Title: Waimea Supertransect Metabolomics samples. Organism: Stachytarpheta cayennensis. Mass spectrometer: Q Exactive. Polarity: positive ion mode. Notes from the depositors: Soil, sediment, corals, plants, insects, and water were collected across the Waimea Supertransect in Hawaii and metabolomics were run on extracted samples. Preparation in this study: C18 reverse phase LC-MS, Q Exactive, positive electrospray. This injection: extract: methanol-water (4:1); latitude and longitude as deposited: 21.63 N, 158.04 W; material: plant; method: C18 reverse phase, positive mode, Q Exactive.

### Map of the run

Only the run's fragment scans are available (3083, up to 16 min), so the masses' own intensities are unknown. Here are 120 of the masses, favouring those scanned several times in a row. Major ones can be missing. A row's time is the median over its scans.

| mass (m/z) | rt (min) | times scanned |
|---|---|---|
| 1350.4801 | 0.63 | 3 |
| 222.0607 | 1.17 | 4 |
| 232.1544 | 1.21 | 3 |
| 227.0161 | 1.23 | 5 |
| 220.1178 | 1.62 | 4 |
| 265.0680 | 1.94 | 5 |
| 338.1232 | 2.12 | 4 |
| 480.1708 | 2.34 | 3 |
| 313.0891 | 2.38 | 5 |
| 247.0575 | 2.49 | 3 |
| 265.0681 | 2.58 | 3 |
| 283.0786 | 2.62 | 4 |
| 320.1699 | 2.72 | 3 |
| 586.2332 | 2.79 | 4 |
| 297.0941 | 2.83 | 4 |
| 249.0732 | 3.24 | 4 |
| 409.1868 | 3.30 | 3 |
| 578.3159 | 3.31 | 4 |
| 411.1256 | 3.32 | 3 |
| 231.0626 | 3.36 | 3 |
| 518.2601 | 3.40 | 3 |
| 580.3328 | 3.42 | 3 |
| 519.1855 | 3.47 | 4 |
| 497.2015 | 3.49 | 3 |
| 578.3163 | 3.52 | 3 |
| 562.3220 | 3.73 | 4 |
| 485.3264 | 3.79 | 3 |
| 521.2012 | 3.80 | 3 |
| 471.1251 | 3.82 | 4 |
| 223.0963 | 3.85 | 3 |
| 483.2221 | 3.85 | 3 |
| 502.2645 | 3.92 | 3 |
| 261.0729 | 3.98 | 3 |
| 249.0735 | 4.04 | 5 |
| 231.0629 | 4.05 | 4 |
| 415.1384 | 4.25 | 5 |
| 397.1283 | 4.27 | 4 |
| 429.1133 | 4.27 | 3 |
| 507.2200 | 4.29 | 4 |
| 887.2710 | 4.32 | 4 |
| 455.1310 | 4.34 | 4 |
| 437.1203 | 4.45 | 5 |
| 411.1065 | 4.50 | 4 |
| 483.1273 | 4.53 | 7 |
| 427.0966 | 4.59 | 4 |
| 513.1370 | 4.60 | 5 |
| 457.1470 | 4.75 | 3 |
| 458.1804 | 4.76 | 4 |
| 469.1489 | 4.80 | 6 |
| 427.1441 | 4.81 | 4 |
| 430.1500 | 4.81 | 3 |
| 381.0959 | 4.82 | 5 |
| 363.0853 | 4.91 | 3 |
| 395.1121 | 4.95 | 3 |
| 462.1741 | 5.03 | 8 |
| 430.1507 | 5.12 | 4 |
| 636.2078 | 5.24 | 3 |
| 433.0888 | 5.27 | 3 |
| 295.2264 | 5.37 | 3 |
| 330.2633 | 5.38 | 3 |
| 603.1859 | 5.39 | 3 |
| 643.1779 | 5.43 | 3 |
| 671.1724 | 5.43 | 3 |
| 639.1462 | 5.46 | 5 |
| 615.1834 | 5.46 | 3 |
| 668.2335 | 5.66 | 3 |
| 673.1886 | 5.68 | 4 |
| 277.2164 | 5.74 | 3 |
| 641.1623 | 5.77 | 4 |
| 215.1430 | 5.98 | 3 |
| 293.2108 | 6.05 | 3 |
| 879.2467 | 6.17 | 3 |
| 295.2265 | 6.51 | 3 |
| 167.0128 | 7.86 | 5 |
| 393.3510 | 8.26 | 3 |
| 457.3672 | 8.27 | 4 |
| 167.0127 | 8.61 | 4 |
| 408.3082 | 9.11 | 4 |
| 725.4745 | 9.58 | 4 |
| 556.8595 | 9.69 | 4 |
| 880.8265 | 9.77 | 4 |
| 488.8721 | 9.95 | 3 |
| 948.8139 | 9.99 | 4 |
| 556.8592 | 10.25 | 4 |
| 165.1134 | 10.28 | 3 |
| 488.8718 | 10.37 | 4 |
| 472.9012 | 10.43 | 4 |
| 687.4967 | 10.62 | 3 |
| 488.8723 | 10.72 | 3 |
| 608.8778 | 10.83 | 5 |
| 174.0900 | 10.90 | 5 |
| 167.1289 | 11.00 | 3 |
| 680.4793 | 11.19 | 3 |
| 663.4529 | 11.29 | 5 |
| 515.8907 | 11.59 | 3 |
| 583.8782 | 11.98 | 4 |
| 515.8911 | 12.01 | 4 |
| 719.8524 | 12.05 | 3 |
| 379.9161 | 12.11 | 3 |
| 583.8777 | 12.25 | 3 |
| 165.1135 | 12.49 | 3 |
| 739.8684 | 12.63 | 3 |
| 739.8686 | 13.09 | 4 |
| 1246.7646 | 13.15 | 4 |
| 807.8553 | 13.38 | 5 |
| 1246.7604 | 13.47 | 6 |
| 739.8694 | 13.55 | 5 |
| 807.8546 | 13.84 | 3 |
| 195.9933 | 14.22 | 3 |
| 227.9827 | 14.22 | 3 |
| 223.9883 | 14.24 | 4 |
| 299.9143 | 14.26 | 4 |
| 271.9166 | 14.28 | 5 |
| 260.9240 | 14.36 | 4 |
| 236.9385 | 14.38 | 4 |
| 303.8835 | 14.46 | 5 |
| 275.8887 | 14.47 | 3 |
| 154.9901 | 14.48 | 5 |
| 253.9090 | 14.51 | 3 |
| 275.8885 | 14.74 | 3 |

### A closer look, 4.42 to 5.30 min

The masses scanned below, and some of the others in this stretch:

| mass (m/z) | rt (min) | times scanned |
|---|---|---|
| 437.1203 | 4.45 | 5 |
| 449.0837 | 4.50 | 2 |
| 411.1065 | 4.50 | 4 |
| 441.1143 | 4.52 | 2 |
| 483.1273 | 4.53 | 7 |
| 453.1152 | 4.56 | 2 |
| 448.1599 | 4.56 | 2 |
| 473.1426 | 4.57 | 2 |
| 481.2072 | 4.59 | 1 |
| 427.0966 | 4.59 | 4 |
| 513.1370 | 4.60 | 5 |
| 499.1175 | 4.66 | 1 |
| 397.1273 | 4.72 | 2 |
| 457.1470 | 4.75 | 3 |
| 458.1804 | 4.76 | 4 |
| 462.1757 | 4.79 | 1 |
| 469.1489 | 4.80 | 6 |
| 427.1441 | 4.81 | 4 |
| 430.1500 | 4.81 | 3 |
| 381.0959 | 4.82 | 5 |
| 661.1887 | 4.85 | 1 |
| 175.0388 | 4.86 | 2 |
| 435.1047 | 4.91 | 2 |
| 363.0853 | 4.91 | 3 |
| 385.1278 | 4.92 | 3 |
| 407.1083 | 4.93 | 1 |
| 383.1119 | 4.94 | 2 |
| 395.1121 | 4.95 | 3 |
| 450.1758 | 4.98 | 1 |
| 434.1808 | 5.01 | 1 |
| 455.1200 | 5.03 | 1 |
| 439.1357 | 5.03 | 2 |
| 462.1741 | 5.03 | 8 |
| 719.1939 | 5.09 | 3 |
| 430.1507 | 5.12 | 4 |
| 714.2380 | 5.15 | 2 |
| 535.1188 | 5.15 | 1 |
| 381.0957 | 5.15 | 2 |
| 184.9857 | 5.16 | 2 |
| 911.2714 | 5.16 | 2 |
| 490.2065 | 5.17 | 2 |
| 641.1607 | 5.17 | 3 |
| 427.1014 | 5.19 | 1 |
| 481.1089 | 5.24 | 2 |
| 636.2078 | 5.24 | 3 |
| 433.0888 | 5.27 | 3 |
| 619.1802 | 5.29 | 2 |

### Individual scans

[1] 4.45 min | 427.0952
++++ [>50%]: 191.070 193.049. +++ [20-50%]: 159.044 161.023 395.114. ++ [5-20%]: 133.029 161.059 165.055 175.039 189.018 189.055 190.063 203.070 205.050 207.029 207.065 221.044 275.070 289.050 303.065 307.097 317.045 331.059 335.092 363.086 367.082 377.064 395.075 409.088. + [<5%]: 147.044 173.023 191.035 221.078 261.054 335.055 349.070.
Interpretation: Tentative formulas, best first: C21H19N2O6S+ 0.63. The first would be C21H18N2O6S as [M+H]+. If C21H19N2O6S+: fragment formulas: 363.086 C21H15O6+, 349.070 C20H13O6+, 335.092 C20H15O5+, 335.055 C19H11O6+, 307.097 C19H15O4+, 221.044 C11H9O5+, 207.065 C11H11O4+, 207.029 C10H7O5+, 205.050 C11H9O4+, 203.070 C12H11O3+, 193.049 C10H9O4+, 191.070 C11H11O3+, 189.055 C11H9O3+, 175.039 C10H7O3+, 165.055 C9H9O3+, 161.059 C10H9O2+, 161.023 C9H5O3+, 159.044 C10H7O2+, 133.029 C8H5O2+.

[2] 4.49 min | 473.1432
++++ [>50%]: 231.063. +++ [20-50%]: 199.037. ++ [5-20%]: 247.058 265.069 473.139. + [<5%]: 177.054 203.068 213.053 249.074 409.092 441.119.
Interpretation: C22H26NaO10+; most likely C22H26O10 as [M+Na]+. No structure assigned. (p = 0.72).
Assigned peaks: 199.037 C10H8NaO3+ | 213.053 C11H10NaO3+ | 231.063 C11H12NaO4+ | 247.058 C11H12NaO5+ | 265.069 C11H14NaO6+ | 473.139 precursor

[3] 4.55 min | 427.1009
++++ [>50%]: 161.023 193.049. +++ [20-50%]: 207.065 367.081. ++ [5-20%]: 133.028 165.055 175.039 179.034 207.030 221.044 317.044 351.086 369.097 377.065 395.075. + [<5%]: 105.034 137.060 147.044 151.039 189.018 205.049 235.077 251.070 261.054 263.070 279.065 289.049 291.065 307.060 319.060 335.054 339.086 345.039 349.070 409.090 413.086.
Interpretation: Tentative formulas, best first: C22H19O9+ 0.69; C21H16N4NaO5+ 0.10. If C22H19O9+: fragment formulas: 377.065 C21H13O7+, 369.097 C20H17O7+, 367.081 C20H15O7+, 351.086 C20H15O6+, 319.060 C19H11O5+, 291.065 C18H11O4+, 263.070 C17H11O3+, 221.044 C11H9O5+, 207.065 C11H11O4+, 207.030 C10H7O5+, 193.049 C10H9O4+, 179.034 C9H7O4+, 175.039 C10H7O3+, 165.055 C9H9O3+, 161.023 C9H5O3+, 151.039 C8H7O3+, 133.028 C8H5O2+. Mass differences fit CH4O to 395.075, C2H4O2 to 367.081.

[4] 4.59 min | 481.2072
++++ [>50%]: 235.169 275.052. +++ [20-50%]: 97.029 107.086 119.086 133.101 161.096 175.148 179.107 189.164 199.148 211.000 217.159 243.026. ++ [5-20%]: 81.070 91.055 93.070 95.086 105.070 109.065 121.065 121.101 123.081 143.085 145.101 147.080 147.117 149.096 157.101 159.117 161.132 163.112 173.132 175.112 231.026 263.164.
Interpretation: Best ion formula, uncertain: C24H33O10+. (p = 0.69).
Assigned peaks: 81.070 C6H9+ | 91.055 C7H7+ | 93.070 C7H9+ | 95.086 C7H11+ | 97.029 C5H5O2+ | 105.070 C8H9+ | 107.086 C8H11+ | 109.065 C7H9O+ | 119.086 C9H11+ | 121.065 C8H9O+ | 121.101 C9H13+ | 123.081 C8H11O+ | 133.101 C10H13+ | 143.085 C11H11+ | 145.101 C11H13+ | 147.080 C10H11O+ | 147.117 C11H15+ | 149.096 C10H13O+ | 157.101 C12H13+ | 159.117 C12H15+ | 161.096 C11H13O+ | 161.132 C12H17+ | 163.112 C11H15O+ | 173.132 C13H17+ | 175.112 C12H15O+ | 175.148 C13H19+ | 179.107 C11H15O2+ | 189.164 C14H21+ | 199.148 C15H19+ | 217.159 C15H21O+ | 235.169 C15H23O2+ | 263.164 C16H23O3+

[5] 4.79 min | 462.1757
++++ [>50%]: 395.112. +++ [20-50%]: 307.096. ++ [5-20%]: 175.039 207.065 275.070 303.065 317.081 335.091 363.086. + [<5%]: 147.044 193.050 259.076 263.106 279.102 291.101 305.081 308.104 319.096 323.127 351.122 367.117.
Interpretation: C23H28NO9+; most likely C23H24O9 as [M+NH4]+. No structure assigned. (p = 0.98).
Assigned peaks: 175.039 C10H7O3+ | 193.050 C10H9O4+ | 207.065 C11H11O4+ | 317.081 C20H13O4+ | 319.096 C20H15O4+ | 323.127 C20H19O4+ | 335.091 C20H15O5+ | 363.086 C21H15O6+ | 395.112 C22H19O7+

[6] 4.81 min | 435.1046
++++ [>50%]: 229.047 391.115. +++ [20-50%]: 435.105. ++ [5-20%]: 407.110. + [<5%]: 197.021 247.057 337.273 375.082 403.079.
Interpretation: The ion is C22H20NaO8+. (p = 0.94).
Assigned peaks: 229.047 C11H10NaO4+ | 391.115 C21H20NaO6+ (loss of CO2) | 407.110 C21H20NaO7+ (loss of CO) | 435.105 precursor

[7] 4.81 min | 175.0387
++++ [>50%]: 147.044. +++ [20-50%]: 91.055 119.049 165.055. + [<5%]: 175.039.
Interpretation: The ion is C10H7O3+. (p = 1.00).
Assigned peaks: 91.055 C7H7+ (loss of C3O3) | 119.049 C8H7O+ (loss of C2O2) | 147.044 C9H7O2+ (loss of CO) | 175.039 precursor

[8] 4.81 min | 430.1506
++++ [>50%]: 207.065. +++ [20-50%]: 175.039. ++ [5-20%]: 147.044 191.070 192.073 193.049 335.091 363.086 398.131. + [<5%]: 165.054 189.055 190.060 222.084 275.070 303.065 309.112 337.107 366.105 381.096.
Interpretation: The ion is C22H24NO8+. (p = 0.98).
Assigned peaks: 147.044 C9H7O2+ | 175.039 C10H7O3+ | 191.070 C11H11O3+ | 193.049 C10H9O4+ | 207.065 C11H11O4+ | 309.112 C19H17O4+ | 335.091 C20H15O5+ | 337.107 C20H17O5+ (loss of C2H7NO3) | 363.086 C21H15O6+

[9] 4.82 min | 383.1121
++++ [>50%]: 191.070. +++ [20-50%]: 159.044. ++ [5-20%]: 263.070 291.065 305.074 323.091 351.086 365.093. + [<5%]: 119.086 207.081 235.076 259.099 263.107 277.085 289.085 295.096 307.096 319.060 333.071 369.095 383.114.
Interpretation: The ion is C21H19O7+. (p = 0.99).
Assigned peaks: 159.044 C10H7O2+ | 191.070 C11H11O3+ | 235.076 C16H11O2+ | 263.070 C17H11O3+ | 291.065 C18H11O4+ (loss of C3H8O3) | 295.096 C18H15O4+ (loss of C3H4O3) | 319.060 C19H11O5+ | 323.091 C19H15O5+ (loss of C2H4O2) | 351.086 C20H15O6+ (loss of CH4O) | 383.114 precursor

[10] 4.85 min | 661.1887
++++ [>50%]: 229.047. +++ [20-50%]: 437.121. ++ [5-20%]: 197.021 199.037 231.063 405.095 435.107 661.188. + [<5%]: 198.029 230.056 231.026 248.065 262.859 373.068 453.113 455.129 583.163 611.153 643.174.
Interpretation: Best ion formula, uncertain: C33H34NaO13+. This ion alone may not settle the call. (p = 0.51).
Assigned peaks: 197.021 C10H6NaO3+ | 199.037 C10H8NaO3+ | 229.047 C11H10NaO4+ | 231.063 C11H12NaO4+ | 405.095 C21H18NaO7+ | 437.121 C22H22NaO8+ | 455.129 C31H19O4+ | 661.188 precursor

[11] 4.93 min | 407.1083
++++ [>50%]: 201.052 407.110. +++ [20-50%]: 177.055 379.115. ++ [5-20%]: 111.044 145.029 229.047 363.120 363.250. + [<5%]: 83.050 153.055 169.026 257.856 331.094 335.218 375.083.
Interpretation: Best ion formula, uncertain: C21H20NaO7+. This ion alone may not settle the call. (p = 0.74).
Assigned peaks: 83.050 C5H7O+ | 111.044 C6H7O2+ | 145.029 C9H5O2+ | 153.055 C8H9O3+ | 177.055 C10H9O3+ | 201.052 C10H10NaO3+ | 229.047 C11H10NaO4+ | 331.094 C19H16NaO4+ (loss of C2H4O3) | 363.120 C20H20NaO5+ (loss of CO2) | 375.083 C20H16NaO6+ (loss of CH4O) | 379.115 C20H20NaO6+ (loss of CO) | 407.110 precursor

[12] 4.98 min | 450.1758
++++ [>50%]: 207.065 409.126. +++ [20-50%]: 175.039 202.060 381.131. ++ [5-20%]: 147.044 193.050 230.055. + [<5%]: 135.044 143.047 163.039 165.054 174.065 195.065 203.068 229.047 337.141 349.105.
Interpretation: Best ion formula, uncertain: C22H28NO9+. This ion alone may not settle the call. (p = 0.71).
Assigned peaks: 147.044 C9H7O2+ | 175.039 C10H7O3+ | 193.050 C10H9O4+ | 195.065 C10H11O4+ | 207.065 C11H11O4+

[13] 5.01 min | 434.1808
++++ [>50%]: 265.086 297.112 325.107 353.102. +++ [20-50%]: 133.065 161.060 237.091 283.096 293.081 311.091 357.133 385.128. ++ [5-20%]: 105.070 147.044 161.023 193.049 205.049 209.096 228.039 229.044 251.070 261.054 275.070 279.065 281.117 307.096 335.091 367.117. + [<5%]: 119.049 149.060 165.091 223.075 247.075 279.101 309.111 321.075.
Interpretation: C22H28NO8+; most likely C22H24O8 as [M+NH4]+. No structure assigned. (p = 0.79).
Structure candidates for C22H24O8 [M+NH4]+, most likely first: COC(=O)CCc1cc(OC)c2c(c1)C(C(=O)OC)C(c1ccc(O)c(OC)c1)O2 0.21 | not listed 0.79
Assigned peaks: 105.070 C8H9+ | 119.049 C8H7O+ | 133.065 C9H9O+ | 147.044 C9H7O2+ | 149.060 C9H9O2+ | 161.023 C9H5O3+ | 161.060 C10H9O2+ | 193.049 C10H9O4+ | 205.049 C11H9O4+ | 209.096 C15H13O+ | 223.075 C15H11O2+ | 237.091 C16H13O2+ | 281.117 C18H17O3+ | 283.096 C17H15O4+ | 297.112 C18H17O4+ | 307.096 C19H15O4+ | 321.075 C19H13O5+ | 325.107 C19H17O5+ | 335.091 C20H15O5+ | 353.102 C20H17O6+ | 357.133 C20H21O6+ (loss of C2H7NO2) | 367.117 C21H19O6+ | 385.128 C21H21O7+

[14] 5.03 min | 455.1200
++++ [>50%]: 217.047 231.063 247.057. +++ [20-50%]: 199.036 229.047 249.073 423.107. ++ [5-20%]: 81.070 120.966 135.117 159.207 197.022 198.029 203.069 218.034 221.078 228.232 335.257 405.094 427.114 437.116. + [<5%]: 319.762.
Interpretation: By mass alone: 135.117 C10H15+, 81.070 C6H9+.

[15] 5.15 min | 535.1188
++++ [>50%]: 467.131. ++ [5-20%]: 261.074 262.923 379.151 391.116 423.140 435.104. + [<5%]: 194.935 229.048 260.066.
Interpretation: Tentative formulas, best first: C19H29NaO14P+ 0.46.

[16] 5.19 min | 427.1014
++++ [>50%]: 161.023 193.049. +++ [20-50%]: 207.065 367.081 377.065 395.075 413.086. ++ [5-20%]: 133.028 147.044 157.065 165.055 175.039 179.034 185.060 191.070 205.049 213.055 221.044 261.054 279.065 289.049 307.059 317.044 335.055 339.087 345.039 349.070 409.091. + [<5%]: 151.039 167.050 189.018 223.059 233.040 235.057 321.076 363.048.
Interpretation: Tentative formulas, best first: C22H19O9+ 0.72; C14H23N2O11S+ 0.19. If C22H19O9+: assigned product ions: 413.086 C21H17O9+, 409.091 C22H17O8+, 395.075 C21H15O8+, 377.065 C21H13O7+, 367.081 C20H15O7+, 349.070 C20H13O6+, 339.087 C19H15O6+, 335.055 C19H11O6+, 279.065 C17H11O4+, 261.054 C17H9O3+, 221.044 C11H9O5+, 213.055 C13H9O3+, 207.065 C11H11O4+, 205.049 C11H9O4+, 193.049 C10H9O4+, 191.070 C11H11O3+, 185.060 C12H9O2+, 179.034 C9H7O4+, 175.039 C10H7O3+, 165.055 C9H9O3+, 161.023 C9H5O3+, 157.065 C11H9O+, 151.039 C8H7O3+, 147.044 C9H7O2+, 133.028 C8H5O2+. Mass differences fit H2O to 409.091, CH4O to 395.075, C2H4O2 to 367.081.

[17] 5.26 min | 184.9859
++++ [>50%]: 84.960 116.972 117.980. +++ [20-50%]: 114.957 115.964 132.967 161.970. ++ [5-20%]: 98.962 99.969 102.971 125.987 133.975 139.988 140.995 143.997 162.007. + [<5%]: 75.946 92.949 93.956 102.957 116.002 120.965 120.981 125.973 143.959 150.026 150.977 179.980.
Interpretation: Likely inorganic or metal-containing ion. (p = 0.80)

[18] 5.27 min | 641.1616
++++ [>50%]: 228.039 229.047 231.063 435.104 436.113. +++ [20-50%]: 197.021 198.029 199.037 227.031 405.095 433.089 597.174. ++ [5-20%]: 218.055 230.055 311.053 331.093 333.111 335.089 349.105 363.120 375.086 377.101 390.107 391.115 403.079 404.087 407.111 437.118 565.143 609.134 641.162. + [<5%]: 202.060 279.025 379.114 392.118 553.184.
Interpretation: Best ion formula, uncertain: C33H30NaO12+. This ion alone may not settle the call. (p = 0.73).
Assigned peaks: 197.021 C10H6NaO3+ | 198.029 C10H7NaO3+• | 199.037 C10H8NaO3+ | 227.031 C11H8NaO4+ | 228.039 C11H9NaO4+• | 229.047 C11H10NaO4+ | 231.063 C11H12NaO4+ | 311.053 C15H12NaO6+ | 333.111 C19H18NaO4+ | 335.089 C18H16NaO5+ | 349.105 C19H18NaO5+ | 363.120 C20H20NaO5+ | 375.086 C22H15O6+ | 377.101 C20H18NaO6+ | 390.107 C21H19NaO6+• | 391.115 C21H20NaO6+ | 403.079 C21H16NaO7+ | 405.095 C21H18NaO7+ | 407.111 C21H20NaO7+ | 433.089 C22H18NaO8+ | 435.104 C22H20NaO8+ | 436.113 C22H21NaO8+• | 553.184 C31H30NaO8+ (loss of C2O4) | 597.174 C32H30NaO10+ (loss of CO2) | 641.162 precursor

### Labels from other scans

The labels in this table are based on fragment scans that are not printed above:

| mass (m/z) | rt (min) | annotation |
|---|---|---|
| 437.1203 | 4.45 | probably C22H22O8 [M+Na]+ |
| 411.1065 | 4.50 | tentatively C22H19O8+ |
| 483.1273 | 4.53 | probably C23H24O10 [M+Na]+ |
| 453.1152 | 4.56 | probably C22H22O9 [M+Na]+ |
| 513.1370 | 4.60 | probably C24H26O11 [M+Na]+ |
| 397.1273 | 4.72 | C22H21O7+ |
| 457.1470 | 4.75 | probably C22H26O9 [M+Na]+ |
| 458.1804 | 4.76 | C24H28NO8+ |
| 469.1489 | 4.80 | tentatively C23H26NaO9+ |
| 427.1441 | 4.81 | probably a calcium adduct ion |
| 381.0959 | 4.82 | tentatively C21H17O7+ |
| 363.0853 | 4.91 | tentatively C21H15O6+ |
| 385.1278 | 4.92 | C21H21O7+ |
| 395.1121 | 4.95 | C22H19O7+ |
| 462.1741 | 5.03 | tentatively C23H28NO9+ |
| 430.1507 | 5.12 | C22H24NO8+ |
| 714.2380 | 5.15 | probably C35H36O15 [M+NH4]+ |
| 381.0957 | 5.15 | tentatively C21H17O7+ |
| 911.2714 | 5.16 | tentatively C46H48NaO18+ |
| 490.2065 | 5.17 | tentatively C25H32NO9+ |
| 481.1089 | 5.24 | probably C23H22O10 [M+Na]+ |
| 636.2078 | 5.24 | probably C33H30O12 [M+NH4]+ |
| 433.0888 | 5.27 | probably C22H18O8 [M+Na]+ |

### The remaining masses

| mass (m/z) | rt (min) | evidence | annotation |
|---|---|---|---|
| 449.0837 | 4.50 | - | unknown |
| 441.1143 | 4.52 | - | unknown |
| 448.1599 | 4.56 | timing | probably [M+NH4]+ of the molecule that gives 453.1152 (C22H22O9) |
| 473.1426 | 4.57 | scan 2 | probably C22H26O10 [M+Na]+ |
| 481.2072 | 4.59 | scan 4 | tentatively C24H33O10+ |
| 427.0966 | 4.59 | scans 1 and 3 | unknown |
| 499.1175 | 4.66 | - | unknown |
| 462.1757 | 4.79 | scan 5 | probably C23H24O9 [M+NH4]+ |
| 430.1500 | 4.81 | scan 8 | C22H24NO8+ |
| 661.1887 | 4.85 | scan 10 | tentatively C33H34NaO13+ |
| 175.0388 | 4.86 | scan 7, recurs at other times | C10H7O3+ (perhaps background, or a peak's tail) |
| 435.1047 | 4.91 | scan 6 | C22H20NaO8+ |
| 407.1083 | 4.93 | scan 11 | tentatively C21H20NaO7+ |
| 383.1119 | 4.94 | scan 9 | C21H19O7+ |
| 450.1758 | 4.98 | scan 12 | tentatively C22H28NO9+ |
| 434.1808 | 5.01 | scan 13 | probably C22H24O8 [M+NH4]+ |
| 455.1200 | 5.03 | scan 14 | unknown |
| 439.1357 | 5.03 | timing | probably [M+Na]+ of the molecule that gives 434.1808 (C22H24O8) |
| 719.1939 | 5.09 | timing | probably [M+Na]+ of the molecule that gives 714.2380 (C35H36O15) |
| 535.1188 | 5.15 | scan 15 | unknown |
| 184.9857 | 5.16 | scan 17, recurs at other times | probably an inorganic or metal-containing ion (perhaps background, or a peak's tail) |
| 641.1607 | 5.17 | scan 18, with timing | probably [M+Na]+ of the molecule that gives 636.2078 (C33H30O12) |
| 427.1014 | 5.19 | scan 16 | unknown |
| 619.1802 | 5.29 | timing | probably [M+H]+ of the molecule that gives 636.2078 (C33H30O12) |

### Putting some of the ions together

- At 4.56 min, 2 masses probably come from one molecule, C22H22O9: 453.1152 [M+Na]+ and 448.1599 [M+NH4]+.
- At 5.01 min, 2 masses probably come from one molecule, C22H24O8: 434.1808 [M+NH4]+ and 439.1357 [M+Na]+.
- At 5.15 min, 2 masses probably come from one molecule, C35H36O15: 714.2380 [M+NH4]+ and 719.1939 [M+Na]+.
- At 5.24 min, 3 masses probably come from one molecule, C33H30O12: 636.2078 [M+NH4]+, 619.1802 [M+H]+ and 641.1607 [M+Na]+.